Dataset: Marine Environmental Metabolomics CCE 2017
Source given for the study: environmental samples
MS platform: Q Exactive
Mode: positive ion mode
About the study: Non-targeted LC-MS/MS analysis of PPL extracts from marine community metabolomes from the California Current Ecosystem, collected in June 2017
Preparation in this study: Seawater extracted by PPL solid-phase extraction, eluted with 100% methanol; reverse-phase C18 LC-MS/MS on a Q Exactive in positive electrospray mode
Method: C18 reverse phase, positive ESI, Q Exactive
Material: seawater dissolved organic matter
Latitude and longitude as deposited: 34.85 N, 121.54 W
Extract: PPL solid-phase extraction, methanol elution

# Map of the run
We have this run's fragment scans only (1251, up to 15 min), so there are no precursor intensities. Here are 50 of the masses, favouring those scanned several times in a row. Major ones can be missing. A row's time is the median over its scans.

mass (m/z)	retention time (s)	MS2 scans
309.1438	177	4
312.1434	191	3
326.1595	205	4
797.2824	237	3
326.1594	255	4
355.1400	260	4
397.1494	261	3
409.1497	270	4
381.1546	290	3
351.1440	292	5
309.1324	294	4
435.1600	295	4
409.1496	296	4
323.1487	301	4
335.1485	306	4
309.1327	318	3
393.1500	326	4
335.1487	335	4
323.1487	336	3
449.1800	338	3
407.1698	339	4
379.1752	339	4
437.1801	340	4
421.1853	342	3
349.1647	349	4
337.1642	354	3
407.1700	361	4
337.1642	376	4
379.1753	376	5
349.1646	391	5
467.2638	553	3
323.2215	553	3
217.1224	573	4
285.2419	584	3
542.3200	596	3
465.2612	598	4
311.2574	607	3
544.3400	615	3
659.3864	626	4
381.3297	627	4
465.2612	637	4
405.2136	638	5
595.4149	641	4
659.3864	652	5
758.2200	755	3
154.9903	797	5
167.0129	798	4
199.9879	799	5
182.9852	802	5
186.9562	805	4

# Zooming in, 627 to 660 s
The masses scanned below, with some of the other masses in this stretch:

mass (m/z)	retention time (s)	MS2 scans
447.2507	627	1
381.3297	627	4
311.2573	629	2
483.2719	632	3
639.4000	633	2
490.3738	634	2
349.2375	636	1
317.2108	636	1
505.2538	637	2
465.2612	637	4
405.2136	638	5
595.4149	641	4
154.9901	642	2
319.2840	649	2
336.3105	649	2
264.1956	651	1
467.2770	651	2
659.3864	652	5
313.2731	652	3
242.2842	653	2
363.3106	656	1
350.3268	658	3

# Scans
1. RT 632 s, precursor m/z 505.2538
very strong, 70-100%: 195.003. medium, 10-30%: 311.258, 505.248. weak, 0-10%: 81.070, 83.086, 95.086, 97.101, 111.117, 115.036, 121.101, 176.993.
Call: Ion C22H43NaO9P+, likely [M+Na]+ of C22H43O9P; structure open. (p = 0.99). Class: Glycerophospholipids.
Fragment ions:
  m/z 83.086 C6H11+
  m/z 97.101 C7H13+
  m/z 176.993 C3H7NaO5P+
  m/z 195.003 C3H9NaO6P+
  m/z 311.258 C19H35O3+
  m/z 505.248 C22H43NaO9P+ precursor

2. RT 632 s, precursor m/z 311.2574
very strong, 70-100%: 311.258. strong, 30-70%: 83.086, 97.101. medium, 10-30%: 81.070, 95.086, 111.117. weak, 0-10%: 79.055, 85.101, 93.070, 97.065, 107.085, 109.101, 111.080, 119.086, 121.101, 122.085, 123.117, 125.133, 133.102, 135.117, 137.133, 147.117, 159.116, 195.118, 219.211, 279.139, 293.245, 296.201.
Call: Ion formula C19H35O3+; adduct and structure open. (p = 1.00). Class: Glycerolipids.
Fragment ions:
  m/z 79.055 C6H7+
  m/z 81.070 C6H9+
  m/z 83.086 C6H11+
  m/z 85.101 C6H13+
  m/z 93.070 C7H9+
  m/z 95.086 C7H11+
  m/z 97.065 C6H9O+
  m/z 97.101 C7H13+
  m/z 107.085 C8H11+
  m/z 109.101 C8H13+
  m/z 111.080 C7H11O+
  m/z 111.117 C8H15+
  m/z 119.086 C9H11+
  m/z 121.101 C9H13+
  m/z 123.117 C9H15+
  m/z 135.117 C10H15+
  m/z 159.116 C12H15+
  m/z 219.211 C16H27+ loss of C3H8O3
  m/z 311.258 C19H35O3+ precursor

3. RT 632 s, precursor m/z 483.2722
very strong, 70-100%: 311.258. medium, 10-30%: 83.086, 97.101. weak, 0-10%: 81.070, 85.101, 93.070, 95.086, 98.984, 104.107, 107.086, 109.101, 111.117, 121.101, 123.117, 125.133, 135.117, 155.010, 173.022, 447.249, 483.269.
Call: Comes out with scan 1, and the two masses fit one molecule, C22H43O9P, as [M+Na]+ there and [M+H]+ here. That would make the ion C22H44O9P+.
Fragment ions:
  m/z 81.070 C6H9+
  m/z 83.086 C6H11+
  m/z 97.101 C7H13+
  m/z 98.984 H4O4P+
  m/z 111.117 C8H15+
  m/z 121.101 C9H13+
  m/z 155.010 C3H8O5P+
  m/z 311.258 C19H35O3+
  m/z 483.269 C22H44O9P+ precursor

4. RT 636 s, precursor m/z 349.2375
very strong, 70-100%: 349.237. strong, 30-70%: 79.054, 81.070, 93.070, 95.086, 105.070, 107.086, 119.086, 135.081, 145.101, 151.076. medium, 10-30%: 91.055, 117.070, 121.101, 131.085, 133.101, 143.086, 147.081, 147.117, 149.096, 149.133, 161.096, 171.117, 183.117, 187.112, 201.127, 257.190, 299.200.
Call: Ion C21H33O4+, likely [M+H]+ of C21H32O4; structure open. (p = 0.80).
Fragment ions:
  m/z 79.054 C6H7+
  m/z 81.070 C6H9+
  m/z 91.055 C7H7+
  m/z 93.070 C7H9+
  m/z 95.086 C7H11+
  m/z 105.070 C8H9+
  m/z 107.086 C8H11+
  m/z 117.070 C9H9+
  m/z 119.086 C9H11+
  m/z 121.101 C9H13+
  m/z 131.085 C10H11+
  m/z 135.081 C9H11O+
  m/z 143.086 C11H11+
  m/z 147.081 C10H11O+
  m/z 147.117 C11H15+
  m/z 149.096 C10H13O+
  m/z 149.133 C11H17+
  m/z 151.076 C9H11O2+
  m/z 161.096 C11H13O+
  m/z 171.117 C13H15+
  m/z 183.117 C14H15+
  m/z 187.112 C13H15O+
  m/z 201.127 C14H17O+
  m/z 257.190 C18H25O+ loss of C3H8O3
  m/z 299.200 C20H27O2+
  m/z 349.237 C21H33O4+ precursor

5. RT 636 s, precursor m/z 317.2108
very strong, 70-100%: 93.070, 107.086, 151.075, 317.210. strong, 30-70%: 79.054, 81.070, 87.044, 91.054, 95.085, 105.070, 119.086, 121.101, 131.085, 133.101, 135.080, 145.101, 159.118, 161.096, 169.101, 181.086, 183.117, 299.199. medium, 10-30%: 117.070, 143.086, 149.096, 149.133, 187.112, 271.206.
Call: Ion formula C20H29O3+; adduct and structure open. (p = 1.00).
Fragment ions:
  m/z 79.054 C6H7+
  m/z 81.070 C6H9+
  m/z 87.044 C4H7O2+
  m/z 91.054 C7H7+
  m/z 93.070 C7H9+
  m/z 95.085 C7H11+
  m/z 105.070 C8H9+
  m/z 107.086 C8H11+
  m/z 117.070 C9H9+
  m/z 119.086 C9H11+
  m/z 121.101 C9H13+
  m/z 131.085 C10H11+
  m/z 135.080 C9H11O+
  m/z 143.086 C11H11+
  m/z 149.096 C10H13O+
  m/z 149.133 C11H17+
  m/z 151.075 C9H11O2+
  m/z 159.118 C12H15+
  m/z 161.096 C11H13O+
  m/z 169.101 C13H13+
  m/z 181.086 C10H13O3+
  m/z 183.117 C14H15+
  m/z 187.112 C13H15O+
  m/z 271.206 C19H27O+ loss of CH2O2
  m/z 317.210 C20H29O3+ precursor

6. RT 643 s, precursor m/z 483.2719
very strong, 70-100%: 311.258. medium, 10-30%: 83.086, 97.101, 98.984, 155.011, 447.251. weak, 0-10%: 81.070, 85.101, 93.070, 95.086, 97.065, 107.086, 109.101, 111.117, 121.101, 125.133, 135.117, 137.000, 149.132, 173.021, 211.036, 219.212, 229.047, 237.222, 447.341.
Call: Appears at about the same time as scan 1, and the two masses fit one molecule, C22H43O9P, as [M+Na]+ there and [M+H]+ here. The ion is then C22H44O9P+.
Fragment ions:
  m/z 83.086 C6H11+
  m/z 97.101 C7H13+
  m/z 98.984 H4O4P+
  m/z 155.011 C3H8O5P+
  m/z 237.222 C16H29O+
  m/z 311.258 C19H35O3+
  m/z 447.251 C22H40O7P+ loss of 2 H2O

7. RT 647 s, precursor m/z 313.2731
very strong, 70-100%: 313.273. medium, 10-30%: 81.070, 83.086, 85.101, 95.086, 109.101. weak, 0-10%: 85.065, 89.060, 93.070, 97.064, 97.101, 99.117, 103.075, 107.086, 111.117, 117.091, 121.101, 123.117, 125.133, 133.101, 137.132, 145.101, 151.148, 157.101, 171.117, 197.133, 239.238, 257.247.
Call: Ion formula C19H37O3+; adduct and structure open. (p = 1.00). Class: Glycerolipids.
Fragment ions:
  m/z 81.070 C6H9+
  m/z 83.086 C6H11+
  m/z 85.101 C6H13+
  m/z 93.070 C7H9+
  m/z 95.086 C7H11+
  m/z 97.101 C7H13+
  m/z 103.075 C5H11O2+
  m/z 109.101 C8H13+
  m/z 111.117 C8H15+
  m/z 121.101 C9H13+
  m/z 123.117 C9H15+
  m/z 137.132 C10H17+
  m/z 239.238 C16H31O+ loss of C3H6O2
  m/z 257.247 C16H33O2+ loss of C3H4O
  m/z 313.273 C19H37O3+ precursor

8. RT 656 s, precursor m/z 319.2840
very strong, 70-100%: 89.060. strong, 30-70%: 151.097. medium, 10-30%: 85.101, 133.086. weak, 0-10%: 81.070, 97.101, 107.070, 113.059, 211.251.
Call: C18H38O4, seen as [M+H]+. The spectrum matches Triethylene Glycol Monododecyl Ether, CCCCCCCCCCCCOCCOCCOCCO (MSI level 2). Chain isomers are possible.
Fragment ions:
  m/z 85.101 C6H13+
  m/z 97.101 C7H13+
  m/z 107.070 C4H11O3+
  m/z 151.097 C6H15O4+

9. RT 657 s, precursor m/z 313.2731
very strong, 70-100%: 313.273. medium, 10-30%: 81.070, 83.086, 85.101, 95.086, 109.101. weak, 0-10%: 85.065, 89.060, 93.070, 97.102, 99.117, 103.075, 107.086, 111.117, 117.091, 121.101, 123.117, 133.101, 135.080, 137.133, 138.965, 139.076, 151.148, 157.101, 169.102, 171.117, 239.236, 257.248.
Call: Ion formula C19H37O3+; adduct and structure open. (p = 1.00). Class: Glycerolipids.
Fragment ions:
  m/z 81.070 C6H9+
  m/z 83.086 C6H11+
  m/z 85.101 C6H13+
  m/z 95.086 C7H11+
  m/z 97.102 C7H13+
  m/z 103.075 C5H11O2+
  m/z 109.101 C8H13+
  m/z 111.117 C8H15+
  m/z 123.117 C9H15+
  m/z 135.080 C9H11O+
  m/z 137.133 C10H17+
  m/z 239.236 C16H31O+ loss of C3H6O2
  m/z 257.248 C16H33O2+ loss of C3H4O
  m/z 313.273 C19H37O3+ precursor

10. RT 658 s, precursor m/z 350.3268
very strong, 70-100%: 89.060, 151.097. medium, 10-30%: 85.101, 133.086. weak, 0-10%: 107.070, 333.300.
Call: Ion C19H44NO4+, likely [M+NH4]+ of C19H40O4; structure open. (p = 0.94). Class: Organooxygen compounds.
Candidates for C19H40O4 [M+NH4]+, with the chance of each:
  2-[2-(2-tridecoxyethoxy)ethoxy]ethanol, CCCCCCCCCCCCCOCCOCCOCCO (0.50)
  2-[2-(2-tridecan-2-yloxyethoxy)ethoxy]ethanol, CCCCCCCCCCCC(C)OCCOCCOCCO (0.09)
  none of these (0.41)
Fragment ions:
  m/z 85.101 C6H13+
  m/z 107.070 C4H11O3+
  m/z 151.097 C6H15O4+
  m/z 333.300 C19H41O4+ loss of NH3

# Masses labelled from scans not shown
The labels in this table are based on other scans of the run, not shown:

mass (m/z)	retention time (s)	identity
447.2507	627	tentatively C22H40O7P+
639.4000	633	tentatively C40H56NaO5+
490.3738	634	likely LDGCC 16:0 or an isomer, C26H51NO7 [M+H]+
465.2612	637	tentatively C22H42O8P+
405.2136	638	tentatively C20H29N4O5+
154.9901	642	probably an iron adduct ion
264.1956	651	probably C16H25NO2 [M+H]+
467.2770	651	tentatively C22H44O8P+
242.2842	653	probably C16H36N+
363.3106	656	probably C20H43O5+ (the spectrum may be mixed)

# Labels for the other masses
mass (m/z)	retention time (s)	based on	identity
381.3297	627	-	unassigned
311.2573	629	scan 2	C19H35O3+
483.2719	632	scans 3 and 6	probably C22H43O9P [M+H]+
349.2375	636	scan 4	probably C21H32O4 [M+H]+
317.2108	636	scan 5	C20H29O3+
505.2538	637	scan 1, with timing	probably [M+Na]+ of the molecule that gives 483.2719 (C22H43O9P)
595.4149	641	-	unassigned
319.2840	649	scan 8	putatively Triethylene Glycol Monododecyl Ether or an isomer, C18H38O4 [M+H]+, usually a lab contaminant
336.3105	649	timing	probably [M+NH4]+ of the molecule that gives 319.2840 (putatively Triethylene Glycol Monododecyl Ether or an isomer), usually a lab contaminant
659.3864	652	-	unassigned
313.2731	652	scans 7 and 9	C19H37O3+
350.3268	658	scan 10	probably C19H40O4 [M+NH4]+

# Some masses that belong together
- At 632 s, 2 masses probably come from one molecule, C22H43O9P: 483.2719 [M+H]+ and 505.2538 [M+Na]+.
- At 649 s, 2 masses probably come from one molecule, putatively Triethylene Glycol Monododecyl Ether or an isomer (C18H38O4), usually a lab contaminant: 319.2840 [M+H]+ and 336.3105 [M+NH4]+.